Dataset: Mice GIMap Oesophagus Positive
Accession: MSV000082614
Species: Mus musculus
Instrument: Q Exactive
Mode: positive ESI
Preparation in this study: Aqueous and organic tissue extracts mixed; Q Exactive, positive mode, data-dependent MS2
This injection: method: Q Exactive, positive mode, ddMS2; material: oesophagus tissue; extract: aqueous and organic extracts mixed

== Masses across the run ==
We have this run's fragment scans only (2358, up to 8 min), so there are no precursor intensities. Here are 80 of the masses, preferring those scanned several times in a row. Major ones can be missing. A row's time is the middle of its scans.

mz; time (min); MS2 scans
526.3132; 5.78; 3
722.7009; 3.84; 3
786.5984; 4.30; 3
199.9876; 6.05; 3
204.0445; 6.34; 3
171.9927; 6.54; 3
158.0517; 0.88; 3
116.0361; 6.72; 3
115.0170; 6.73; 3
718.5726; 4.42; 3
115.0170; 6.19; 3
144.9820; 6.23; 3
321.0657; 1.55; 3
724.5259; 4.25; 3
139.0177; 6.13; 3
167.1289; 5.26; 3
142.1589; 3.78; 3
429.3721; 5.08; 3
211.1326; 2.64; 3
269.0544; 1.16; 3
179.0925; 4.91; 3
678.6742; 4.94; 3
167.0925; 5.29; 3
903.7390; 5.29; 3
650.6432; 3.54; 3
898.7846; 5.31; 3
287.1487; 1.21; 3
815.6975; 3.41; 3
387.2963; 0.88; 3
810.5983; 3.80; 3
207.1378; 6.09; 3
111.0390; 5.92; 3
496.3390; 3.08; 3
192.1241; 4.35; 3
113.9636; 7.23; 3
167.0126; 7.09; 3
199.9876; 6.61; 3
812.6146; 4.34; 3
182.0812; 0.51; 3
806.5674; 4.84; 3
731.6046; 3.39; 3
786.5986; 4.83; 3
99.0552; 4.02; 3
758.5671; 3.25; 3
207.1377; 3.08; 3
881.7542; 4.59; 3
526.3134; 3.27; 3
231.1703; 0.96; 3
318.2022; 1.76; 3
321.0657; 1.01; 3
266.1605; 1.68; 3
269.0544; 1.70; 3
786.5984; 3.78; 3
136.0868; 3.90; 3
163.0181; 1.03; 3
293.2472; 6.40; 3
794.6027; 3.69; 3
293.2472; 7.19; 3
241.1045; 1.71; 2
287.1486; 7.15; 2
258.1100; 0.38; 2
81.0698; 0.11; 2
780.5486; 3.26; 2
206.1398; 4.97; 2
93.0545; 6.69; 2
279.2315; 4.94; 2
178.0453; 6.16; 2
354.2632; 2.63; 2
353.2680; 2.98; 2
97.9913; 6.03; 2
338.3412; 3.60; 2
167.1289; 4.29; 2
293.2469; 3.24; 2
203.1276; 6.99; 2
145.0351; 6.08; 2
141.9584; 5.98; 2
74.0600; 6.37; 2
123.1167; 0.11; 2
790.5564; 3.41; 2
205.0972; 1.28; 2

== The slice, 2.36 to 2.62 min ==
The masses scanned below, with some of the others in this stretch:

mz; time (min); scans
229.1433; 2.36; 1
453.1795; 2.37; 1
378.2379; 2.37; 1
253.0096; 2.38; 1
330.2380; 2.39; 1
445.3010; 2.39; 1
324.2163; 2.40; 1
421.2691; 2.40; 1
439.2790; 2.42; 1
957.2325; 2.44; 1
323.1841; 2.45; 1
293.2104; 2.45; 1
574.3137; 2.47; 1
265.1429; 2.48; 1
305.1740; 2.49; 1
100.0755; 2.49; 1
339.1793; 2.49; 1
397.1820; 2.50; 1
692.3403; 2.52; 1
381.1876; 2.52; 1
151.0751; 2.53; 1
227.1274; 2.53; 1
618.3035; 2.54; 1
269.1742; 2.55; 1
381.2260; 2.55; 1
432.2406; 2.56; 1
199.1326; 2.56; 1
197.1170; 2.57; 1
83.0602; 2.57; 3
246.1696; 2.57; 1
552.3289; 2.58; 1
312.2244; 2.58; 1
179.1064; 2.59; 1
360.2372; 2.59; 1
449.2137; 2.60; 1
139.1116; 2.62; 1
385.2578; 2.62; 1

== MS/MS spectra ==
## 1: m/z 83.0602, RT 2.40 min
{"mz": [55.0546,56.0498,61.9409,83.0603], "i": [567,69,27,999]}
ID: C4H7N2+; most likely C4H6N2 as [M+H]+. No structure assigned.

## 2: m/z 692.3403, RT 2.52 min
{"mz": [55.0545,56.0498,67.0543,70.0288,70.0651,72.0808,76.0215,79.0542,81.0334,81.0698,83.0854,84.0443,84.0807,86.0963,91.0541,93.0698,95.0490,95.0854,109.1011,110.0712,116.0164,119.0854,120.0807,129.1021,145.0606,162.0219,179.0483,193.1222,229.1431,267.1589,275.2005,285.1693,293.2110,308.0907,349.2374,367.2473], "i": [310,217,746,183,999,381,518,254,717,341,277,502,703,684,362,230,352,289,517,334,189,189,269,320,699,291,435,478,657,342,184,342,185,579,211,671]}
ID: Small ions: 145.0606 C5H9N2O3+, 129.1021 C6H13N2O+, 120.0807 C8H10N+, 119.0854 C9H11+, 110.0712 C5H8N3+, 109.1011 C8H13+, 95.0854 C7H11+, 95.0490 C6H7O+, 93.0698 C7H9+, 91.0541 C7H7+, 86.0963 C5H12N+, 84.0807 C5H10N+, 84.0443 C4H6NO+, 83.0854 C6H11+, 81.0698 C6H9+, 81.0334 C5H5O+, 79.0542 C6H7+, 72.0808 C4H10N+, 70.0651 C4H8N+, 70.0288 C3H4NO+, 67.0543 C5H7+, 56.0498 C3H6N+, 55.0545 C4H7+. No formula scored well. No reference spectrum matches.

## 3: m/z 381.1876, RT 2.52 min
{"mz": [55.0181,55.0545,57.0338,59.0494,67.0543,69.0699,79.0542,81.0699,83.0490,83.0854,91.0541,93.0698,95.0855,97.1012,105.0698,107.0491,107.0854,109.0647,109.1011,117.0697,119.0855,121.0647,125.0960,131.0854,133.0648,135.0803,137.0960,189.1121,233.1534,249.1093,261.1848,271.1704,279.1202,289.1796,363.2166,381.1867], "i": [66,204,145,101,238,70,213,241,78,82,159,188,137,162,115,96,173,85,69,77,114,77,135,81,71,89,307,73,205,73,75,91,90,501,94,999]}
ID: Small ions: 137.0960 C9H13O+, 135.0803 C9H11O+, 131.0854 C10H11+, 125.0960 C8H13O+, 121.0647 C8H9O+, 119.0855 C9H11+, 117.0697 C9H9+, 109.1011 C8H13+, 109.0647 C7H9O+, 107.0854 C8H11+, 107.0491 C7H7O+, 105.0698 C8H9+, 97.1012 C7H13+, 95.0855 C7H11+, 93.0698 C7H9+, 91.0541 C7H7+, 83.0854 C6H11+, 83.0490 C5H7O+, 81.0699 C6H9+, 79.0542 C6H7+, 69.0699 C5H9+, 67.0543 C5H7+, 59.0494 C3H7O+, 57.0338 C3H5O+, 55.0545 C4H7+, 55.0181 C3H3O+. Formula candidates: C18H30NaO7+, score 0.15. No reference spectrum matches.

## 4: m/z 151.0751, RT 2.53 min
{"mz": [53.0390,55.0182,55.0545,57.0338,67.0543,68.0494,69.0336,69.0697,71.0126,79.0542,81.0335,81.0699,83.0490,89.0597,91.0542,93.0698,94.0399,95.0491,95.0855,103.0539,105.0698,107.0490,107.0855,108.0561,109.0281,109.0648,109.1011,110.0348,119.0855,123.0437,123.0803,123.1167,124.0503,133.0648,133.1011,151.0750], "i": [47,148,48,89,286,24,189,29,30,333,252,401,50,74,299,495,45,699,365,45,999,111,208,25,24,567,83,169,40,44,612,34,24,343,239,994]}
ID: The ion is C9H11O2+. Confidence 1.00.
Peak formulas, by exact mass:
151.0750: C9H11O2+ precursor
133.0648: C9H9O+ loss of H2O
123.0803: C8H11O+ loss of CO
123.0437: C7H7O2+ loss of C2H4
109.0648: C7H9O+ loss of C2H2O
107.0855: C8H11+ loss of CO2
107.0490: C7H7O+ loss of C2H4O
105.0698: C8H9+ loss of CH2O2
103.0539: C8H7+ loss of CH4O2
95.0855: C7H11+ loss of C2O2
95.0491: C6H7O+ loss of C3H4O
93.0698: C7H9+ loss of C2H2O2
91.0542: C7H7+ loss of C2H4O2
83.0490: C5H7O+ loss of C4H4O
81.0699: C6H9+ loss of C3H2O2
81.0335: C5H5O+ loss of C4H6O
79.0542: C6H7+ loss of C3H4O2
69.0336: C4H5O+ loss of C5H6O
67.0543: C5H7+ loss of C4H4O2
57.0338: C3H5O+ loss of C6H6O
55.0545: C4H7+ loss of C5H4O2
55.0182: C3H3O+ loss of C6H8O
53.0390: C4H5+ loss of C5H6O2

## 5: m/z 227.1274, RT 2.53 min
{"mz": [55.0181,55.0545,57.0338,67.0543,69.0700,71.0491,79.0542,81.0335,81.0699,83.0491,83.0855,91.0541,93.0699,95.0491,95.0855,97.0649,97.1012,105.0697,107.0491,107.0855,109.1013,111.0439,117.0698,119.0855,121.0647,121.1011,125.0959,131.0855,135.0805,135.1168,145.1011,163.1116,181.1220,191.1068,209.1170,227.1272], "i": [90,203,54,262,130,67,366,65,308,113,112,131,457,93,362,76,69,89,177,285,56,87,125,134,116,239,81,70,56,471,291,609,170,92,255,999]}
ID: The ion is C12H19O4+. May be an in-source fragment. Confidence 1.00.
Peak formulas, by exact mass:
227.1272: C12H19O4+ precursor
209.1170: C12H17O3+ loss of H2O
191.1068: C12H15O2+ loss of 2 H2O
181.1220: C11H17O2+ loss of CH2O2
163.1116: C11H15O+ loss of CH2O2 + H2O
145.1011: C11H13+
135.1168: C10H15+ loss of C2H4O4
135.0805: C9H11O+ loss of C3H8O3
131.0855: C10H11+
125.0959: C8H13O+
121.0647: C8H9O+
119.0855: C9H11+
117.0698: C9H9+
111.0439: C6H7O2+
109.1013: C8H13+
107.0855: C8H11+
107.0491: C7H7O+
105.0697: C8H9+
97.1012: C7H13+
97.0649: C6H9O+
95.0855: C7H11+
95.0491: C6H7O+
93.0699: C7H9+
91.0541: C7H7+
83.0855: C6H11+
83.0491: C5H7O+
81.0699: C6H9+
81.0335: C5H5O+
79.0542: C6H7+
71.0491: C4H7O+
69.0700: C5H9+
67.0543: C5H7+
57.0338: C3H5O+
55.0545: C4H7+
55.0181: C3H3O+

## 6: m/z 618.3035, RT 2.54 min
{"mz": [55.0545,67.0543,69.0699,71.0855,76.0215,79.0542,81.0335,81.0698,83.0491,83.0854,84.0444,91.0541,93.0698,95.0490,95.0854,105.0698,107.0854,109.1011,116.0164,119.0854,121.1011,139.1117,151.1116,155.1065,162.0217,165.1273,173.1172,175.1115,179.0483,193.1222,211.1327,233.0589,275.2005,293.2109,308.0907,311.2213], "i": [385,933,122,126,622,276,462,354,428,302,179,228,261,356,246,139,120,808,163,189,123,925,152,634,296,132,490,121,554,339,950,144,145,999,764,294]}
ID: Small ions: 173.1172 C9H17O3+, 165.1273 C11H17O+, 155.1065 C9H15O2+, 151.1116 C10H15O+, 139.1117 C9H15O+, 119.0854 C9H11+, 109.1011 C8H13+, 107.0854 C8H11+, 105.0698 C8H9+, 95.0854 C7H11+, 95.0490 C6H7O+, 93.0698 C7H9+, 91.0541 C7H7+, 84.0444 C4H6NO+, 83.0854 C6H11+, 83.0491 C5H7O+, 81.0698 C6H9+, 81.0335 C5H5O+, 79.0542 C6H7+, 71.0855 C5H11+, 69.0699 C5H9+, 67.0543 C5H7+, 55.0545 C4H7+. Formula candidates: C28H48N3O10S+, score 0.10. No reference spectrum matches.

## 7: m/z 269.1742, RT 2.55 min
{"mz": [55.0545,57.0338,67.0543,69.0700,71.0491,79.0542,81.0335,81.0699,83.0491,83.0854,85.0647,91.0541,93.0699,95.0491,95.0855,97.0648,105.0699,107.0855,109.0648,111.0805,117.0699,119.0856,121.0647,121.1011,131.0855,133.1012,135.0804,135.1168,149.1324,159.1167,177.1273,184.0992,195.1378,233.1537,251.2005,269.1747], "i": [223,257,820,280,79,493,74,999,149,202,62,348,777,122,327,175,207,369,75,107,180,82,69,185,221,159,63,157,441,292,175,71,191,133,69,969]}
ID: The ion is C15H25O4+. Confidence 1.00.
Peak formulas, by exact mass:
269.1747: C15H25O4+ precursor
233.1537: C15H21O2+ loss of 2 H2O
195.1378: C12H19O2+ loss of C3H6O2
177.1273: C12H17O+ loss of C3H8O3
159.1167: C12H15+
149.1324: C11H17+
135.1168: C10H15+
135.0804: C9H11O+
133.1012: C10H13+
131.0855: C10H11+
121.0647: C8H9O+
119.0856: C9H11+
117.0699: C9H9+
111.0805: C7H11O+
109.0648: C7H9O+
107.0855: C8H11+
105.0699: C8H9+
97.0648: C6H9O+
95.0855: C7H11+
95.0491: C6H7O+
93.0699: C7H9+
91.0541: C7H7+
85.0647: C5H9O+
83.0854: C6H11+
83.0491: C5H7O+
81.0699: C6H9+
81.0335: C5H5O+
79.0542: C6H7+
71.0491: C4H7O+
69.0700: C5H9+
67.0543: C5H7+
57.0338: C3H5O+
55.0545: C4H7+

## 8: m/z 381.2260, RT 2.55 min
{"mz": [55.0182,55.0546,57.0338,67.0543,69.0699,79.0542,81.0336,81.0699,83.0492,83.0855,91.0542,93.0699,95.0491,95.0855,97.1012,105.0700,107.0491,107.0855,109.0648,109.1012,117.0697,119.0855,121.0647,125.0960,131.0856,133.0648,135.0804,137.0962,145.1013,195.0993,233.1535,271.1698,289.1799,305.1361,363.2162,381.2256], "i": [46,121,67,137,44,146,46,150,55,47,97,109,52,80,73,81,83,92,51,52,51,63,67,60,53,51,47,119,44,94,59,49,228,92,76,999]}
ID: Best ion formula, uncertain: C21H33O6+. Confidence 0.78.
Peak formulas, by exact mass:
381.2256: C21H33O6+ precursor
363.2162: C21H31O5+ loss of H2O
289.1799: C18H25O3+ loss of C3H8O3
271.1698: C18H23O2+
233.1535: C15H21O2+
145.1013: C11H13+
137.0962: C9H13O+
135.0804: C9H11O+
133.0648: C9H9O+
131.0856: C10H11+
125.0960: C8H13O+
121.0647: C8H9O+
119.0855: C9H11+
117.0697: C9H9+
109.1012: C8H13+
109.0648: C7H9O+
107.0855: C8H11+
107.0491: C7H7O+
105.0700: C8H9+
97.1012: C7H13+
95.0855: C7H11+
95.0491: C6H7O+
93.0699: C7H9+
91.0542: C7H7+
83.0855: C6H11+
83.0492: C5H7O+
81.0699: C6H9+
81.0336: C5H5O+
79.0542: C6H7+
69.0699: C5H9+
67.0543: C5H7+
57.0338: C3H5O+
55.0546: C4H7+
55.0182: C3H3O+

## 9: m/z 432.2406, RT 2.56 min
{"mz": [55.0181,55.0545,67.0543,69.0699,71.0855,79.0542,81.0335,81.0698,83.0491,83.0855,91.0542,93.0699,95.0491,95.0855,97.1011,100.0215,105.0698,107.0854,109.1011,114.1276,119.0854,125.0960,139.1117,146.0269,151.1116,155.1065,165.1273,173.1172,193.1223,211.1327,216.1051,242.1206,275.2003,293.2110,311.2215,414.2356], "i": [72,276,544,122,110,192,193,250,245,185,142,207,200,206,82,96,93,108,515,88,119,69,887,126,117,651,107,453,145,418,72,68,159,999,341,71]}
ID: Formula candidates: C21H38NO6S+, score 0.84. Under C21H38NO6S+: fragment formulas: 311.2215 C18H31O4+, 293.2110 C18H29O3+, 275.2003 C18H27O2+, 242.1206 C12H20NO2S+, 216.1051 C10H18NO2S+, 211.1327 C12H19O3+, 193.1223 C12H17O2+, 173.1172 C9H17O3+, 165.1273 C11H17O+, 155.1065 C9H15O2+, 151.1116 C10H15O+, 146.0269 C5H8NO2S+, 139.1117 C9H15O+, 125.0960 C8H13O+, 119.0854 C9H11+, 114.1276 C7H16N+, 109.1011 C8H13+, 107.0854 C8H11+, 105.0698 C8H9+, 100.0215 C4H6NS+, 97.1011 C7H13+, 95.0855 C7H11+, 95.0491 C6H7O+, 93.0699 C7H9+, 91.0542 C7H7+, 83.0855 C6H11+, 83.0491 C5H7O+, 81.0698 C6H9+, 81.0335 C5H5O+, 79.0542 C6H7+, 71.0855 C5H11+, 69.0699 C5H9+, 67.0543 C5H7+, 55.0545 C4H7+, 55.0181 C3H3O+. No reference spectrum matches.

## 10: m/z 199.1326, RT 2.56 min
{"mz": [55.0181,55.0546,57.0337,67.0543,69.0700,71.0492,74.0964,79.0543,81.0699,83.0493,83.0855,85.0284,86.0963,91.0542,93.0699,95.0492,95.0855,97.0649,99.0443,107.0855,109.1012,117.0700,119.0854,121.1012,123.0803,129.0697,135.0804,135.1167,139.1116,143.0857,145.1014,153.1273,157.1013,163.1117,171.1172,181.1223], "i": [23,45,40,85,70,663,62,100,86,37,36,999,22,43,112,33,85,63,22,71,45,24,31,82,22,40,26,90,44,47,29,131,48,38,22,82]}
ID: The ion is C11H19O3+. Confidence 1.00.
Peak formulas, by exact mass:
181.1223: C11H17O2+ loss of H2O
153.1273: C10H17O+ loss of CH2O2
139.1116: C9H15O+ loss of C2H4O2
135.1167: C10H15+ loss of CH2O2 + H2O
129.0697: C10H9+
109.1012: C8H13+ loss of C3H6O3
107.0855: C8H11+ loss of C3H8O3
97.0649: C6H9O+
95.0855: C7H11+
93.0699: C7H9+
91.0542: C7H7+
85.0284: C4H5O2+
81.0699: C6H9+
79.0543: C6H7+
71.0492: C4H7O+
69.0700: C5H9+
67.0543: C5H7+
57.0337: C3H5O+
55.0546: C4H7+

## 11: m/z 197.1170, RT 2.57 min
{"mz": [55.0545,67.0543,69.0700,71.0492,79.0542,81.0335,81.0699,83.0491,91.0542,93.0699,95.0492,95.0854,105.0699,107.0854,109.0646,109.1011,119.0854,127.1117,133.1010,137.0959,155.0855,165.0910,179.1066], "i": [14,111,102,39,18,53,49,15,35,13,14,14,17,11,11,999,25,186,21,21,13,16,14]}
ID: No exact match. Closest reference: FA 9:2 ([M+H]+ 155.1067), shifted by +42.0106 (+C2H2O). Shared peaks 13, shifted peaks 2. Ion C11H17O3+, neutral C11H16O3. The link is tentative.
Peak formulas, by exact mass:
179.1066: C11H15O2+ loss of H2O
137.0959: C9H13O+ loss of C2H4O2
119.0854: C9H11+ loss of C2H6O3
109.1011: C8H13+ loss of C3H4O3
109.0646: C7H9O+ loss of C4H8O2
107.0854: C8H11+ loss of C3H6O3
95.0854: C7H11+
95.0492: C6H7O+
93.0699: C7H9+
91.0542: C7H7+
81.0699: C6H9+
79.0542: C6H7+
71.0492: C4H7O+
69.0700: C5H9+
67.0543: C5H7+
55.0545: C4H7+

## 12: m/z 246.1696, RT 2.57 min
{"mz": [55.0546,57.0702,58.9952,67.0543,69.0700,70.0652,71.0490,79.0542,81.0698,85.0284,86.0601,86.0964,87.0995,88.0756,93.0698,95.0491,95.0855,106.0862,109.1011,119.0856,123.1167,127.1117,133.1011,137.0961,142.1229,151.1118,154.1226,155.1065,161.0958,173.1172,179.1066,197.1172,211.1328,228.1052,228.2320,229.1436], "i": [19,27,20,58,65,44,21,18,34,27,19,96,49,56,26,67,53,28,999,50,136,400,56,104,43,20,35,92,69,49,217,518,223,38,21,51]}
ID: The ion is C12H24NO4+. Confidence 1.00.
Peak formulas, by exact mass:
229.1436: C12H21O4+ loss of NH3
211.1328: C12H19O3+ loss of H2O + NH3
197.1172: C11H17O3+
179.1066: C11H15O2+
173.1172: C9H17O3+ loss of C3H7NO
161.0958: C11H13O+
155.1065: C9H15O2+ loss of C3H9NO2
137.0961: C9H13O+
133.1011: C10H13+
127.1117: C8H15O+
123.1167: C9H15+
119.0856: C9H11+
109.1011: C8H13+
95.0855: C7H11+
95.0491: C6H7O+
69.0700: C5H9+
67.0543: C5H7+

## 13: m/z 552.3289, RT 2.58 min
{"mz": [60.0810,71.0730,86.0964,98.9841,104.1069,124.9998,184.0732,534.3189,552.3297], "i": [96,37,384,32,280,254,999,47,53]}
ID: A weak lead: LPC 18:2;O2, C26H50NO9P, [M+H]+. Confidence 0.91.
Peak formulas, by exact mass:
552.3297: C26H51NO9P+ precursor
534.3189: C26H49NO8P+ loss of H2O
184.0732: C5H15NO4P+
124.9998: C2H6O4P+
104.1069: C5H14NO+
86.0964: C5H12N+
60.0810: C3H10N+

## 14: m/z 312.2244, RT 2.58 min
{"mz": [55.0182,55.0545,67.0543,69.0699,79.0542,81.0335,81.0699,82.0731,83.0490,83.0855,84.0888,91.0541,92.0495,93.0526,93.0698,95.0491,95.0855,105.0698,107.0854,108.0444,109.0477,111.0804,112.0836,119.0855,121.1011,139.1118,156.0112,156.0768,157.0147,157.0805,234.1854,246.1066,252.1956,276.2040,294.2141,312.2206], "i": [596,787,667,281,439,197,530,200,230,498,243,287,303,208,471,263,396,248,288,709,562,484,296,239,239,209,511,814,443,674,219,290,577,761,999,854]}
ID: Precursor loses H2O to 294.2141, 2 H2O to 276.2040. Small ions: 111.0804 C7H11O+, 108.0444 C6H6NO+, 107.0854 C8H11+, 105.0698 C8H9+, 95.0855 C7H11+, 95.0491 C6H7O+, 93.0698 C7H9+, 92.0495 C6H6N+, 91.0541 C7H7+, 83.0855 C6H11+, 83.0490 C5H7O+, 81.0699 C6H9+, 81.0335 C5H5O+, 79.0542 C6H7+, 69.0699 C5H9+, 67.0543 C5H7+, 55.0545 C4H7+, 55.0182 C3H3O+. No formula scored well. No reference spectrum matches.

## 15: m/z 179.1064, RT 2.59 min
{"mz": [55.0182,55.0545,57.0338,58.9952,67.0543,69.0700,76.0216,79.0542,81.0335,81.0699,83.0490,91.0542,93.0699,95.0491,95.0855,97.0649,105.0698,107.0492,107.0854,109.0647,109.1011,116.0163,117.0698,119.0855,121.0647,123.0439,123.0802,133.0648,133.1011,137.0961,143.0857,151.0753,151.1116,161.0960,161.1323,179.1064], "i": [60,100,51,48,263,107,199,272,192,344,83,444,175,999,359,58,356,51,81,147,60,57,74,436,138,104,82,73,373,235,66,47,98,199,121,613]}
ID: The ion is C11H15O2+. Confidence 1.00.
Peak formulas, by exact mass:
179.1064: C11H15O2+ precursor
161.0960: C11H13O+ loss of H2O
151.1116: C10H15O+ loss of CO
151.0753: C9H11O2+ loss of C2H4
143.0857: C11H11+ loss of 2 H2O
137.0961: C9H13O+ loss of C2H2O
133.1011: C10H13+ loss of CH2O2
133.0648: C9H9O+ loss of C2H6O
123.0802: C8H11O+ loss of C3H4O
123.0439: C7H7O2+ loss of C4H8
121.0647: C8H9O+ loss of C3H6O
119.0855: C9H11+ loss of C2H4O2
117.0698: C9H9+ loss of C2H6O2
109.1011: C8H13+ loss of C3H2O2
109.0647: C7H9O+ loss of C4H6O
107.0854: C8H11+ loss of C3H4O2
107.0492: C7H7O+ loss of C4H8O
105.0698: C8H9+ loss of C3H6O2
97.0649: C6H9O+ loss of C5H6O
95.0855: C7H11+ loss of C4H4O2
95.0491: C6H7O+ loss of C5H8O
93.0699: C7H9+ loss of C4H6O2
91.0542: C7H7+ loss of C4H8O2
83.0490: C5H7O+ loss of C6H8O
81.0699: C6H9+ loss of C5H6O2
81.0335: C5H5O+ loss of C6H10O
79.0542: C6H7+
69.0700: C5H9+
67.0543: C5H7+
57.0338: C3H5O+
55.0545: C4H7+
55.0182: C3H3O+

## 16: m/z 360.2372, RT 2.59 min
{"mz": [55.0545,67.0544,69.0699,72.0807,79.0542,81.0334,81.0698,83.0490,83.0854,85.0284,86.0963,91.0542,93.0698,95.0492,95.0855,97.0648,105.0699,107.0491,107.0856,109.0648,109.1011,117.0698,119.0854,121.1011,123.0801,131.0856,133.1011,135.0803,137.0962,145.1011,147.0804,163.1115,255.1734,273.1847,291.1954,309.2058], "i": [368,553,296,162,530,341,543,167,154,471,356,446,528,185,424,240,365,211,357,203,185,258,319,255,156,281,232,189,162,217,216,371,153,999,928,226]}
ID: The ion is C18H34NO6+. Confidence 1.00.
Peak formulas, by exact mass:
163.1115: C11H15O+
147.0804: C10H11O+
145.1011: C11H13+
137.0962: C9H13O+
135.0803: C9H11O+
133.1011: C10H13+
131.0856: C10H11+
123.0801: C8H11O+
119.0854: C9H11+
117.0698: C9H9+
109.1011: C8H13+
109.0648: C7H9O+
107.0856: C8H11+
107.0491: C7H7O+
105.0699: C8H9+
97.0648: C6H9O+
95.0855: C7H11+
95.0492: C6H7O+
93.0698: C7H9+
91.0542: C7H7+
85.0284: C4H5O2+
83.0854: C6H11+
83.0490: C5H7O+
81.0698: C6H9+
81.0334: C5H5O+
79.0542: C6H7+
69.0699: C5H9+
67.0544: C5H7+
55.0545: C4H7+

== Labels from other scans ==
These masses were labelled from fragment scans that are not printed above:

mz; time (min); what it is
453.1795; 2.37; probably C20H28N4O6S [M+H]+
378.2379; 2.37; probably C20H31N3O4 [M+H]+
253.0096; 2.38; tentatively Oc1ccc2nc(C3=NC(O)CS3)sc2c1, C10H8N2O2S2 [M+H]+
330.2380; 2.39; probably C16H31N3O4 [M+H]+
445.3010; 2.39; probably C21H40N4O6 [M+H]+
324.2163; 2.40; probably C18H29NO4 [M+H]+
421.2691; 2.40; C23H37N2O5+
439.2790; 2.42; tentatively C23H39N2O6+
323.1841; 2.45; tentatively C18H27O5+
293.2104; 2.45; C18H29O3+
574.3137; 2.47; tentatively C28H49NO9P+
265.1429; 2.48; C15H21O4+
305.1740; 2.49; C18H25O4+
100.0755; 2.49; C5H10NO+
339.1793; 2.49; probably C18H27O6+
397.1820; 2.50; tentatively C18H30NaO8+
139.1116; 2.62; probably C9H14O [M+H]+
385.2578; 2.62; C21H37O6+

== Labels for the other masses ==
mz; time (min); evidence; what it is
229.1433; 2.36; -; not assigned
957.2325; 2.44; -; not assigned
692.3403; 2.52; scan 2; not assigned
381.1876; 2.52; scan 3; not assigned
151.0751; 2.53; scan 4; C9H11O2+
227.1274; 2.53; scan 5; C12H19O4+
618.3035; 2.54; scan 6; not assigned
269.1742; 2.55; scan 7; C15H25O4+
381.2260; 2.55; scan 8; tentatively C21H33O6+
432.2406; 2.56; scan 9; not assigned
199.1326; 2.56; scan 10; C11H19O3+
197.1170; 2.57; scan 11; probably C11H16O3 [M+H]+
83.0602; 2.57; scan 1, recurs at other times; probably C4H6N2 [M+H]+ (perhaps background, or a peak's tail)
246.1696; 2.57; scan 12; C12H24NO4+
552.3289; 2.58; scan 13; tentatively LPC 18:2;O2, C26H50NO9P [M+H]+
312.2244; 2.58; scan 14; not assigned
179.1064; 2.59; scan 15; C11H15O2+
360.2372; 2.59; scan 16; C18H34NO6+
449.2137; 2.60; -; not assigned